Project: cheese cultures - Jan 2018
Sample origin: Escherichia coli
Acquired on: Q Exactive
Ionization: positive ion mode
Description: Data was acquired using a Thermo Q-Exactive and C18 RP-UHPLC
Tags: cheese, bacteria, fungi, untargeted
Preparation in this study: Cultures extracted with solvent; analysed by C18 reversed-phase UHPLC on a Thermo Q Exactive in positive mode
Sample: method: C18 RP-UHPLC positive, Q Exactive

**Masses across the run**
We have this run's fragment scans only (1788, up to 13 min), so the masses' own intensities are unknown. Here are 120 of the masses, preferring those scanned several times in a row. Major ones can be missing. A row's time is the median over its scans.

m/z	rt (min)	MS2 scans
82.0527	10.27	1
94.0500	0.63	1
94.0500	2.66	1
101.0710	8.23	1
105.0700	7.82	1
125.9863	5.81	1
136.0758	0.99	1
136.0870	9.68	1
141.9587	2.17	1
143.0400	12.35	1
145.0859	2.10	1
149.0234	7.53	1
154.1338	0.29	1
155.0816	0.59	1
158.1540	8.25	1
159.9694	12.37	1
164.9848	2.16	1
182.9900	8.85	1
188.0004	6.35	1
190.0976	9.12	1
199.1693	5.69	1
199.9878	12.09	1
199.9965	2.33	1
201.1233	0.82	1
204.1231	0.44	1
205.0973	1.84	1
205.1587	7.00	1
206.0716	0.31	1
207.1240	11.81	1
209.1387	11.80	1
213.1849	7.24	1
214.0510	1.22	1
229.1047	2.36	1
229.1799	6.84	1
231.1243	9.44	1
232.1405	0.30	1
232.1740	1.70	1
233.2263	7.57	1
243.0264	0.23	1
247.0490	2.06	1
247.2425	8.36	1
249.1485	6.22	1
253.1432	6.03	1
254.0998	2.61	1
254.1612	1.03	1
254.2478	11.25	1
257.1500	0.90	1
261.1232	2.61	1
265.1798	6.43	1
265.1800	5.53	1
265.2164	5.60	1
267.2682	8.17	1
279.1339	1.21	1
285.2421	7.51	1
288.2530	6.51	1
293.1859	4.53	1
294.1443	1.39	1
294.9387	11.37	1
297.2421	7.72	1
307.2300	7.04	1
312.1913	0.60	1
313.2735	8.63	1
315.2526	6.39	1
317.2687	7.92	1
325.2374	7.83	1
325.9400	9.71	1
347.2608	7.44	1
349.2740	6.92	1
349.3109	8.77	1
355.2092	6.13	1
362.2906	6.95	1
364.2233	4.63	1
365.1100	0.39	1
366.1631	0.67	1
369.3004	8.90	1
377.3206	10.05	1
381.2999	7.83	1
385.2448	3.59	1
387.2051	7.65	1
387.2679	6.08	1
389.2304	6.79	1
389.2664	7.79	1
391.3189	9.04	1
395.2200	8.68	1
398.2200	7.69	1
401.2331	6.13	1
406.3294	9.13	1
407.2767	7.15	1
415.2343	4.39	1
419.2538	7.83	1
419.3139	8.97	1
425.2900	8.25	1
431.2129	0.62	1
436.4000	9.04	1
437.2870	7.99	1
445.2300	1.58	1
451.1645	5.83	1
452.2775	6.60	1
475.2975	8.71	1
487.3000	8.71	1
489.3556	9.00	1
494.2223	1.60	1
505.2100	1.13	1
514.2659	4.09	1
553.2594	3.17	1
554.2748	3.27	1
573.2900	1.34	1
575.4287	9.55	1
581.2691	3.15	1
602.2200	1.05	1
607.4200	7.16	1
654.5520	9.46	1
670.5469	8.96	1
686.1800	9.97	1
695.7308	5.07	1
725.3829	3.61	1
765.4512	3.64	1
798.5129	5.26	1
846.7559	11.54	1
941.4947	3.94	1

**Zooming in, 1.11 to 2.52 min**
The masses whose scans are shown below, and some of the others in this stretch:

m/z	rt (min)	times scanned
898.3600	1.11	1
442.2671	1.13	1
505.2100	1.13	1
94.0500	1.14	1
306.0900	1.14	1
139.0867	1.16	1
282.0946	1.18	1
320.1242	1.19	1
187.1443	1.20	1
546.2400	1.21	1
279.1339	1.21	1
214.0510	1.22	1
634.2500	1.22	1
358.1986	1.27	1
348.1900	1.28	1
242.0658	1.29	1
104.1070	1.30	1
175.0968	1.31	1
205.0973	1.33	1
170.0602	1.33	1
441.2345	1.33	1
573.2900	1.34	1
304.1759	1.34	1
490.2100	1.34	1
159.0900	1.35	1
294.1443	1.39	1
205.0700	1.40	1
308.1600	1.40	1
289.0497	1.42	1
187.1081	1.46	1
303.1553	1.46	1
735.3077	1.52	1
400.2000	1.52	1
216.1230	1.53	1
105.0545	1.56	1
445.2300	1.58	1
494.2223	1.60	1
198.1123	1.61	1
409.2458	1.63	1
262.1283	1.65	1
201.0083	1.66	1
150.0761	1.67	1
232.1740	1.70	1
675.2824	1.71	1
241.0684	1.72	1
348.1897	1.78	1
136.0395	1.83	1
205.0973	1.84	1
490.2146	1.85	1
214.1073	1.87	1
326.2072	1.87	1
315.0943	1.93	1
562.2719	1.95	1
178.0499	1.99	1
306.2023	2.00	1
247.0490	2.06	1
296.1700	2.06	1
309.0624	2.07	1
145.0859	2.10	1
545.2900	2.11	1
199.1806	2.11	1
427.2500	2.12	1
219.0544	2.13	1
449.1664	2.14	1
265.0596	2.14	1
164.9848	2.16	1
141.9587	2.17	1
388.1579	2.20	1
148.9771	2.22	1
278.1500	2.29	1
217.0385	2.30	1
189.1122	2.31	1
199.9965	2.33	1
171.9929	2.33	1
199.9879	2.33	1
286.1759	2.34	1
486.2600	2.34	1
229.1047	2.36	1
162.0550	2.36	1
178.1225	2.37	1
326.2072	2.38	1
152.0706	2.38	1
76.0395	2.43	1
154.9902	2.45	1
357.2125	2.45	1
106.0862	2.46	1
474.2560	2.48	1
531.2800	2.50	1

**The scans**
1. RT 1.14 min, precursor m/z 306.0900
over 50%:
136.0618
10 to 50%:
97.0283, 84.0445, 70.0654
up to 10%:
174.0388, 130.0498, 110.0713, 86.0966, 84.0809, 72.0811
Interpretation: Small ions: 110.0713 C5H8N3+, 97.0283 C5H5O2+, 86.0966 C5H12N+, 84.0809 C5H10N+, 84.0445 C4H6NO+, 72.0811 C4H10N+, 70.0654 C4H8N+. Possible markers: 84.0445 (glutamate or glutamine fragment), 70.0654 (proline immonium).

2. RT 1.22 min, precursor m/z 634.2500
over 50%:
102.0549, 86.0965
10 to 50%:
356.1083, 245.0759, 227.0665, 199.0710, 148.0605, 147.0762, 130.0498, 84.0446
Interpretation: Small ions: 147.0762 C5H11N2O3+, 130.0498 C5H8NO3+, 102.0549 C4H8NO2+, 86.0965 C5H12N+, 84.0446 C4H6NO+. Possible markers: 86.0965 (leucine or isoleucine immonium), 84.0446 (glutamate or glutamine fragment).

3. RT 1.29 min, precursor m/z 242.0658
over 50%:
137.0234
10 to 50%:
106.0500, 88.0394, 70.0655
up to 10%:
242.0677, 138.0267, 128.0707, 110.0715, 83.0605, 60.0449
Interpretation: Tentatively N-(2,3-Dihydroxybenzoyl)-serine, O=C(NC(CO)C(=O)O)c1cccc(O)c1O (C10H11NO6, [M+H]+). (p = 0.51). Likely class: Carboxylic acids and derivatives.
Candidates for C10H11NO6 [M+H]+, with the chance of each:
  N-(2,3-Dihydroxybenzoyl)-serine, O=C(NC(CO)C(=O)O)c1cccc(O)c1O: 0.51
  2-[(2,4-dihydroxybenzoyl)amino]-3-hydroxypropanoic acid, O=C(NC(CO)C(=O)O)c1ccc(O)cc1O: 0.14
  2-[(2,6-dihydroxybenzoyl)amino]-3-hydroxypropanoic acid, O=C(NC(CO)C(=O)O)c1c(O)cccc1O: 0.07
  not listed: 0.28
Peaks:
  60.0449 = C2H6NO+
  70.0655 = C4H8N+
  88.0394 = C3H6NO2+
  106.0500 = C3H8NO3+
  137.0234 = C7H5O3+
  242.0677 = C10H12NO6+ (precursor)

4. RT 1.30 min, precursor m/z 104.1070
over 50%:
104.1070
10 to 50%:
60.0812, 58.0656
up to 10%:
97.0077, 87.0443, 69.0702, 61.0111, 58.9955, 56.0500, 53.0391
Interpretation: [M]+ of C5H14NO, probably Choline, C[N+](C)(C)CCO. (p = 0.89). Likely class: Organonitrogen compounds.
Candidates for C5H14NO [M]+, with the chance of each:
  Choline, C[N+](C)(C)CCO: 0.89
  not listed: 0.11
Peaks:
  53.0391 = C4H5+
  56.0500 = C3H6N+
  58.0656 = C3H8N+ dimethyliminium
  60.0812 = C3H10N+ protonated trimethylamine
  69.0702 = C5H9+ loss of H2O + NH3
  104.1070 = C5H14NO+ (precursor)

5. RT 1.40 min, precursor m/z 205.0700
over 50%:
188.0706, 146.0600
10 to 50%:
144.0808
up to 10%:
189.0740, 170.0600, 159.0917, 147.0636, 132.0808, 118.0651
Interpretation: Not annotated.

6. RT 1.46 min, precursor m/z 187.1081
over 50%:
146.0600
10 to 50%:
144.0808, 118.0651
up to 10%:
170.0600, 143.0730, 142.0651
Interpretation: Not annotated.

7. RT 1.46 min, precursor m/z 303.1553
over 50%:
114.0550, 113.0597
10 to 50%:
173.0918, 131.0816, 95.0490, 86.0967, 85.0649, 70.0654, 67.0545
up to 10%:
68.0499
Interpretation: [M+H]+ of C13H22N2O6, probably CC(=O)NC(CCCN(O)C(=O)C=C(C)CCO)C(=O)O. (p = 0.74).
Candidates for C13H22N2O6 [M+H]+, with the chance of each:
  CC(=O)NC(CCCN(O)C(=O)C=C(C)CCO)C(=O)O: 0.74
  not listed: 0.26
Peaks:
  67.0545 = C5H7+
  68.0499 = C4H6N+
  70.0654 = C4H8N+
  85.0649 = C5H9O+
  86.0967 = C5H12N+
  95.0490 = C6H7O+
  113.0597 = C6H9O2+
  114.0550 = C5H8NO2+
  131.0816 = C5H11N2O2+
  173.0918 = C7H13N2O3+

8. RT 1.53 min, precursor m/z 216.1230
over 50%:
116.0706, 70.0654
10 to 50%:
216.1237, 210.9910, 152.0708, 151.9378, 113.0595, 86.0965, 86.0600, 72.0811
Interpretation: Ion C10H18NO4+, likely [M+H]+ of C10H17NO4; structure open. (p = 0.99). Likely class: Carboxylic acids and derivatives.
Peaks:
  70.0654 = C4H8N+
  72.0811 = C4H10N+
  86.0600 = C4H8NO+
  86.0965 = C5H12N+
  113.0595 = C6H9O2+
  116.0706 = C5H10NO2+
  152.0708 = C8H10NO2+
  216.1237 = C10H18NO4+ (precursor)

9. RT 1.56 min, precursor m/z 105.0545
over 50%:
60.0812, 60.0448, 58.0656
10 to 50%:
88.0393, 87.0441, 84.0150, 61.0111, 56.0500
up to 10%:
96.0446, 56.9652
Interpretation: Ion C4H9O3+, likely [M+H]+ of C4H8O3; structure open.

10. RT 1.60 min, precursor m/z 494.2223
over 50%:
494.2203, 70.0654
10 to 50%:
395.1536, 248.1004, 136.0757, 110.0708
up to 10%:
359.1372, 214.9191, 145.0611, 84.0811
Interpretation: Ion C20H33N5NaO8+, likely [M+Na]+ of C20H33N5O8; structure open. This ion alone may not settle the call. (p = 0.71).
Peaks:
  70.0654 = C4H8N+
  84.0811 = C5H10N+
  110.0708 = C5H8N3+
  136.0757 = C8H10NO+
  145.0611 = C5H9N2O3+
  248.1004 = C10H15N3NaO3+
  395.1536 = C15H24N4NaO7+ loss of C5H9NO
  494.2203 = C20H33N5NaO8+ (precursor)

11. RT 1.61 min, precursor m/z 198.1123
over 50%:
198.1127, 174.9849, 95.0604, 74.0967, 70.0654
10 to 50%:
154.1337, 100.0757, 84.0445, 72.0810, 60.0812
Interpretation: Appears at about the same time as scan 8, and together they fit one molecule, C10H17NO4, as [M+H]+ there and [M+H-H2O]+ here. The ion is then C10H16NO3+.
Peaks:
  60.0812 = C3H10N+
  70.0654 = C4H8N+
  72.0810 = C4H10N+
  74.0967 = C4H12N+
  84.0445 = C4H6NO+
  100.0757 = C5H10NO+ loss of C5H6O2
  198.1127 = C10H16NO3+ (precursor)

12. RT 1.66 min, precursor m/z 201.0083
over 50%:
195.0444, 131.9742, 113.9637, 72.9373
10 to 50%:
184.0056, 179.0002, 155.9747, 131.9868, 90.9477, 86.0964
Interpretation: Reads as inorganic or metal-containing ion. (p = 0.80)

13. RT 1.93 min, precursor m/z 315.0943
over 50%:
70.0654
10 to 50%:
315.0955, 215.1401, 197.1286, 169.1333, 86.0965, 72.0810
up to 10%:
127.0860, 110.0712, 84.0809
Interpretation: Small ions: 110.0712 C5H8N3+, 86.0965 C5H12N+, 84.0809 C5H10N+, 72.0810 C4H10N+, 70.0654 C4H8N+. Possible markers: 86.0965 (leucine or isoleucine immonium), 70.0654 (proline immonium). Candidate ion formulas, none certain: C12H19N4O2S2+, score 0.10.

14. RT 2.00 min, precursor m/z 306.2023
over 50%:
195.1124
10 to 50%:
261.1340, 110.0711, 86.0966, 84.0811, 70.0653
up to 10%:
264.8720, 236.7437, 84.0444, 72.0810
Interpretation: Small ions: 86.0966 C5H12N+, 84.0811 C5H10N+, 84.0444 C4H6NO+, 72.0810 C4H10N+, 70.0653 C4H8N+. Possible markers: 86.0966 (leucine or isoleucine immonium), 70.0653 (proline immonium). Candidate ion formulas, none certain: C13H28N3O5+, score 0.21.

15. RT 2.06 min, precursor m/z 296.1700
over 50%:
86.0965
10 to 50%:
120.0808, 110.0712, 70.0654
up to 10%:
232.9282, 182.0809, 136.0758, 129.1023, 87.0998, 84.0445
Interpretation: Small ions: 129.1023 C6H13N2O+, 110.0712 C5H8N3+, 86.0965 C5H12N+, 84.0445 C4H6NO+, 70.0654 C4H8N+. Possible markers: 86.0965 (leucine or isoleucine immonium), 70.0654 (proline immonium). Candidate ion formulas, none certain: C12H26NO7+, score 0.43.

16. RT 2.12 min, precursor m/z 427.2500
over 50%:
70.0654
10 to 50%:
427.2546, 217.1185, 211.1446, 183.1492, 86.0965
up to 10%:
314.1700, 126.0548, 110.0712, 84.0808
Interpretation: Small ions: 110.0712 C5H8N3+, 86.0965 C5H12N+, 84.0808 C5H10N+, 70.0654 C4H8N+. Possible markers: 86.0965 (leucine or isoleucine immonium), 70.0654 (proline immonium).

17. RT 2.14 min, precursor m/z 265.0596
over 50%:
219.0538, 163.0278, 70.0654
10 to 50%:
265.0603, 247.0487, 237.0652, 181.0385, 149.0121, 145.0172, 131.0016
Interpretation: Neutral losses: H2O to 247.0487, CO to 237.0652, CH2O2 to 219.0538. Small ions: 70.0654 C4H8N+. Possible markers: 70.0654 (proline immonium).

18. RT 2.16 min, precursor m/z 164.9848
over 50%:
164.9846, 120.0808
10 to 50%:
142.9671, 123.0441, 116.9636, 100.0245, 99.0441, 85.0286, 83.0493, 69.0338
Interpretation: Neutral losses: SO3 to 85.0286. Small ions: 85.0286 C4H5O2+, 69.0338 C4H5O+.

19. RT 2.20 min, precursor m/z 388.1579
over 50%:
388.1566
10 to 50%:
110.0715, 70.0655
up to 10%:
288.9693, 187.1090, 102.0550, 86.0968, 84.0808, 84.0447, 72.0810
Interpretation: Small ions: 102.0550 C4H8NO2+, 86.0968 C5H12N+, 84.0808 C5H10N+, 84.0447 C4H6NO+, 72.0810 C4H10N+, 70.0655 C4H8N+. Possible markers: 86.0968 (leucine or isoleucine immonium), 84.0808 (lysine or pipecolate immonium), 84.0447 (glutamate or glutamine fragment).

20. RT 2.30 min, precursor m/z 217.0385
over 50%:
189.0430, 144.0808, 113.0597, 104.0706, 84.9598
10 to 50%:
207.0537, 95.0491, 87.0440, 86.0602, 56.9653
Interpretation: Neutral losses: CO to 189.0430. Small ions: 113.0597 C6H9O2+, 95.0491 C6H7O+, 87.0440 C4H7O2+, 86.0602 C4H8NO+.

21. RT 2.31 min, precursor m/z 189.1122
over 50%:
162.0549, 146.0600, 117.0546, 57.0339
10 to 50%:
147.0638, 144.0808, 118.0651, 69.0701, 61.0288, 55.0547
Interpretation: Ion formula probably C9H17O4+. This spectrum alone may not be enough to confirm it. (p = 0.73).
Peaks:
  55.0547 = C4H7+
  57.0339 = C3H5O+
  61.0288 = C2H5O2+
  69.0701 = C5H9+
  117.0546 = C5H9O3+ loss of C4H8O

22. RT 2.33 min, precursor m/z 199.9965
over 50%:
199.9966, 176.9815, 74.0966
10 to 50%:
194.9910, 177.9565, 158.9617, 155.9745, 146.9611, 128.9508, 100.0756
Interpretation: Reads as inorganic or metal-containing ion. (p = 0.80)

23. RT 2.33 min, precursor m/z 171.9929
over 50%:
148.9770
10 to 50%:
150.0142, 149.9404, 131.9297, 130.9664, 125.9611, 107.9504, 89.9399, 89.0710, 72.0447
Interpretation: Reads as inorganic or metal-containing ion. (p = 0.80)

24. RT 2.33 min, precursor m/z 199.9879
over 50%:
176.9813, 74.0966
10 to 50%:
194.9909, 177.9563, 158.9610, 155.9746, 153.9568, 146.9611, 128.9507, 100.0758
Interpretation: Reads as inorganic or metal-containing ion. (p = 0.80)

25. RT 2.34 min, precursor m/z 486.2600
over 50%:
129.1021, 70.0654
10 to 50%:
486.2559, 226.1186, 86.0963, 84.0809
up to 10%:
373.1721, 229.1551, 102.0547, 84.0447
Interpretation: Small ions: 102.0547 C4H8NO2+, 86.0963 C5H12N+, 84.0809 C5H10N+, 84.0447 C4H6NO+, 70.0654 C4H8N+. Possible markers: 84.0809 (lysine or pipecolate immonium), 70.0654 (proline immonium). Candidate ion formulas, none certain: C26H36N3O6+, score 0.47.

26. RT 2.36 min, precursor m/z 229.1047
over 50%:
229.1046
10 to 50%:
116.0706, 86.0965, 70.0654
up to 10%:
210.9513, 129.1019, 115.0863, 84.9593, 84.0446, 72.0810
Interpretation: Small ions: 86.0965 C5H12N+, 70.0654 C4H8N+. Possible markers: 86.0965 (leucine or isoleucine immonium), 70.0654 (proline immonium).

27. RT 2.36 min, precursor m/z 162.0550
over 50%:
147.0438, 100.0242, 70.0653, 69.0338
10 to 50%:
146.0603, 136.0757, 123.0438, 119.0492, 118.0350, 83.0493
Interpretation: Ion formula probably C9H8NO2+. This spectrum alone may not be enough to confirm it.

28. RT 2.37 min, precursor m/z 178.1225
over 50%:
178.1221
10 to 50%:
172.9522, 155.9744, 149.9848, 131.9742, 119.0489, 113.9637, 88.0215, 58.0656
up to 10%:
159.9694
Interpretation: Ion formula C11H16NO+; adduct and structure open.

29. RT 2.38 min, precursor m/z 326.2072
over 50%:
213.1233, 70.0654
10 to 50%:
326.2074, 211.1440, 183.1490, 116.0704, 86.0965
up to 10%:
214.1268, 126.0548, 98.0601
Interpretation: Tentatively Ile-Pro-Pro, CCC(C)C(N)C(=O)N1CCCC1C(=O)N1CCCC1C(=O)O or a related isomer (C16H27N3O4, [M+H]+). (p = 0.57). Likely class: Polypeptides.
Peaks:
  70.0654 = C4H8N+
  86.0965 = C5H12N+
  98.0601 = C5H8NO+
  116.0704 = C5H10NO2+
  183.1490 = C10H19N2O+
  211.1440 = C11H19N2O2+
  213.1233 = C10H17N2O3+
  326.2074 = C16H28N3O4+ (precursor)

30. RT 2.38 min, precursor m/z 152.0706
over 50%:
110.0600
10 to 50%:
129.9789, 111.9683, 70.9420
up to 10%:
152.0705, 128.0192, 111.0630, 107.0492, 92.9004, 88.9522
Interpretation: [M+H]+ of C8H9NO2, probably Acetaminophen, CC(=O)Nc1ccc(O)cc1. (p = 0.74).
Candidates for C8H9NO2 [M+H]+, with the chance of each:
  Acetaminophen, CC(=O)Nc1ccc(O)cc1: 0.74
  2-Acetamidophenol, CC(=O)Nc1ccccc1O: 0.05
  not listed: 0.21
Peaks:
  110.0600 = C6H8NO+ loss of C2H2O
  152.0705 = C8H10NO2+ (precursor)

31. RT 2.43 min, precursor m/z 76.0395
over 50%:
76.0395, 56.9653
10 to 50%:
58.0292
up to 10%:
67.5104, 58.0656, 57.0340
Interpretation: Ion formula C2H6NO2+; adduct and structure open.

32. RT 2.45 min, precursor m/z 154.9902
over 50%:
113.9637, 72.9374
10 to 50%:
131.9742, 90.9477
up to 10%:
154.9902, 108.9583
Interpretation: Reads as inorganic or metal-containing ion. (p = 0.80)

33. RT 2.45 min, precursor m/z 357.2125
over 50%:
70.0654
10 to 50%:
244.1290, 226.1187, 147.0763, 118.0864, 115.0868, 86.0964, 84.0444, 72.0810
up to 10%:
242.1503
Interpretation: Ion C16H29N4O5+, likely [M+H]+ of C16H28N4O5; structure open. (p = 0.91).
Candidates for C16H28N4O5 [M+H]+, with the chance of each:
  Leu-Pro-Gln, CC(C)CC(N)C(=O)N1CCCC1C(=O)NC(CCC(N)=O)C(=O)O: 0.15
  Ile-Pro-Gln, CCC(C)C(N)C(=O)N1CCCC1C(=O)NC(CCC(N)=O)C(=O)O: 0.12
  not listed: 0.73
Peaks:
  70.0654 = C4H8N+
  72.0810 = C4H10N+
  84.0444 = C4H6NO+
  86.0964 = C5H12N+
  115.0868 = C5H11N2O+
  118.0864 = C5H12NO2+
  147.0763 = C5H11N2O3+
  226.1187 = C10H16N3O3+
  242.1503 = C11H20N3O3+
  244.1290 = C10H18N3O4+

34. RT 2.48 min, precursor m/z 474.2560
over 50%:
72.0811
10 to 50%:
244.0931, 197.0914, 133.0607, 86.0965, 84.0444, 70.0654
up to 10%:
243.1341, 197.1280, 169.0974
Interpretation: Ion formula probably C20H36N5O8+. This spectrum alone may not be enough to confirm it. (p = 0.73).
Peaks:
  70.0654 = C4H8N+
  72.0811 = C4H10N+
  84.0444 = C4H6NO+
  86.0965 = C5H12N+
  133.0607 = C4H9N2O3+
  169.0974 = C8H13N2O2+
  197.0914 = C9H13N2O3+
  197.1280 = C10H17N2O2+
  243.1341 = C11H19N2O4+
  244.0931 = C9H14N3O5+

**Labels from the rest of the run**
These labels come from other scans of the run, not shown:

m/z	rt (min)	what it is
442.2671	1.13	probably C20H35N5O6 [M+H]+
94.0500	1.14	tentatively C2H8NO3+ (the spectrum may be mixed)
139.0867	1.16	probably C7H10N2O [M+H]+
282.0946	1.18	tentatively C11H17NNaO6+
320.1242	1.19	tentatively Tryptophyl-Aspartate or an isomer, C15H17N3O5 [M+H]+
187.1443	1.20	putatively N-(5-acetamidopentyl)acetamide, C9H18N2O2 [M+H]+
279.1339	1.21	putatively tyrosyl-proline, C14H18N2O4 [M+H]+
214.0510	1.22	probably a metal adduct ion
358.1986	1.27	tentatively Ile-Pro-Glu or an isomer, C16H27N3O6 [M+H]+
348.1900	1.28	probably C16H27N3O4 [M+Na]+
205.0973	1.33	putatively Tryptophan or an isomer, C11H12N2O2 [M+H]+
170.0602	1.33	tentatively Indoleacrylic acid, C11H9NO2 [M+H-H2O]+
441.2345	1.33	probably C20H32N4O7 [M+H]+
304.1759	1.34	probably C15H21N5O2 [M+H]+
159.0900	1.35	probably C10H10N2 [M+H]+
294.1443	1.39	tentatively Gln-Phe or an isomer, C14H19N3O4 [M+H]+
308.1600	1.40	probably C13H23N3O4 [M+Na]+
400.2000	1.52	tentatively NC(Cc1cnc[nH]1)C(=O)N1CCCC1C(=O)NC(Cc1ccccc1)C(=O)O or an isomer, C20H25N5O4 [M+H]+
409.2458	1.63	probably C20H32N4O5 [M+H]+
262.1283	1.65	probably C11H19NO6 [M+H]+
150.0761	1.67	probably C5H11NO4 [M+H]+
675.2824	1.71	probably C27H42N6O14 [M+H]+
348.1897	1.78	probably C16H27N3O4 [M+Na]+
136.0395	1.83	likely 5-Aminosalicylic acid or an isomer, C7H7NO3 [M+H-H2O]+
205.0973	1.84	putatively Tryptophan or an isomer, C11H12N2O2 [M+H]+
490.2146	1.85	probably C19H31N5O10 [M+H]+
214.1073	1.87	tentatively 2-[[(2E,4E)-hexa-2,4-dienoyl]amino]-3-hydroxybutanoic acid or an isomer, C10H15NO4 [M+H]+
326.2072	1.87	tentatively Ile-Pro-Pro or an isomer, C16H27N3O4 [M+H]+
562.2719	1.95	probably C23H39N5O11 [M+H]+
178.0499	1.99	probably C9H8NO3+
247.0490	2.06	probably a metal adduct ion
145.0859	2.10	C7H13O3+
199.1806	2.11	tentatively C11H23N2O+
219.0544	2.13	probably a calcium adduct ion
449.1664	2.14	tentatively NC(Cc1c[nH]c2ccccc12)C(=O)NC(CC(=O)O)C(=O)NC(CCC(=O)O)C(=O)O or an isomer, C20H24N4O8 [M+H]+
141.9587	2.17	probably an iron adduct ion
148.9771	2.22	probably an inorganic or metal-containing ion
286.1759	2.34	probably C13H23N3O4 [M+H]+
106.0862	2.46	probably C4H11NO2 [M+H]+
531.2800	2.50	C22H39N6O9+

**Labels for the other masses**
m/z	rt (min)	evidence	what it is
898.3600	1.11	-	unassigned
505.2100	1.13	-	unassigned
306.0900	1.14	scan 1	unassigned
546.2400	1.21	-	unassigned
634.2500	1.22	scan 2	unassigned
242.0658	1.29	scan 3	tentatively N-(2,3-Dihydroxybenzoyl)-serine, C10H11NO6 [M+H]+
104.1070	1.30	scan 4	likely Choline, C5H14NO [M]+
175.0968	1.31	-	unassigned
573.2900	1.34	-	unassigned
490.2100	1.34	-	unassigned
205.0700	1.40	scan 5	unassigned
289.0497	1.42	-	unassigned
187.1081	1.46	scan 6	unassigned
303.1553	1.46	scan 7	likely CC(=O)NC(CCCN(O)C(=O)C=C(C)CCO)C(=O)O, C13H22N2O6 [M+H]+
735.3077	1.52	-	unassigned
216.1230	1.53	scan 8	probably C10H17NO4 [M+H]+
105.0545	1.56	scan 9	probably C4H8O3 [M+H]+
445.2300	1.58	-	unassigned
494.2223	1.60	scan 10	probably C20H33N5O8 [M+Na]+
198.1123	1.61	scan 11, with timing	probably [M+H-H2O]+ of the molecule that gives 216.1230 (C10H17NO4)
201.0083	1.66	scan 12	probably an inorganic or metal-containing ion
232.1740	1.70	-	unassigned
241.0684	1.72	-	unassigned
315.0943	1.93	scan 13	unassigned
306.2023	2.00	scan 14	unassigned
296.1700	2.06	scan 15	unassigned
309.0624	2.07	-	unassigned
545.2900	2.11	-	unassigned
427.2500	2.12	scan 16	unassigned
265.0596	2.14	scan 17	unassigned
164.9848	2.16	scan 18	unassigned
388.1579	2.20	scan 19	unassigned
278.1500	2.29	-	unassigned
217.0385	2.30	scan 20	unassigned
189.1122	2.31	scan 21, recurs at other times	tentatively C9H17O4+ (perhaps background, or a peak's tail)
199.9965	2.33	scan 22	probably an inorganic or metal-containing ion
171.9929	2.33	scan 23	probably an inorganic or metal-containing ion
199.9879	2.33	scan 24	probably an inorganic or metal-containing ion
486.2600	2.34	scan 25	unassigned
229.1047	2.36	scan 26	unassigned
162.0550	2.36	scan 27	tentatively C9H8NO2+
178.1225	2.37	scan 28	probably C11H16NO+
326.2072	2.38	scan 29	tentatively Ile-Pro-Pro or an isomer, C16H27N3O4 [M+H]+
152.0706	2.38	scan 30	likely Acetaminophen, C8H9NO2 [M+H]+
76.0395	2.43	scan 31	probably C2H6NO2+
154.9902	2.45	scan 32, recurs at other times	probably an inorganic or metal-containing ion (perhaps background, or a peak's tail)
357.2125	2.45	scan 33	probably C16H28N4O5 [M+H]+
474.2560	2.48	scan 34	tentatively C20H36N5O8+

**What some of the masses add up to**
- At 1.53 min, 2 masses probably come from one molecule, C10H17NO4: 216.1230 [M+H]+ and 198.1123 [M+H-H2O]+.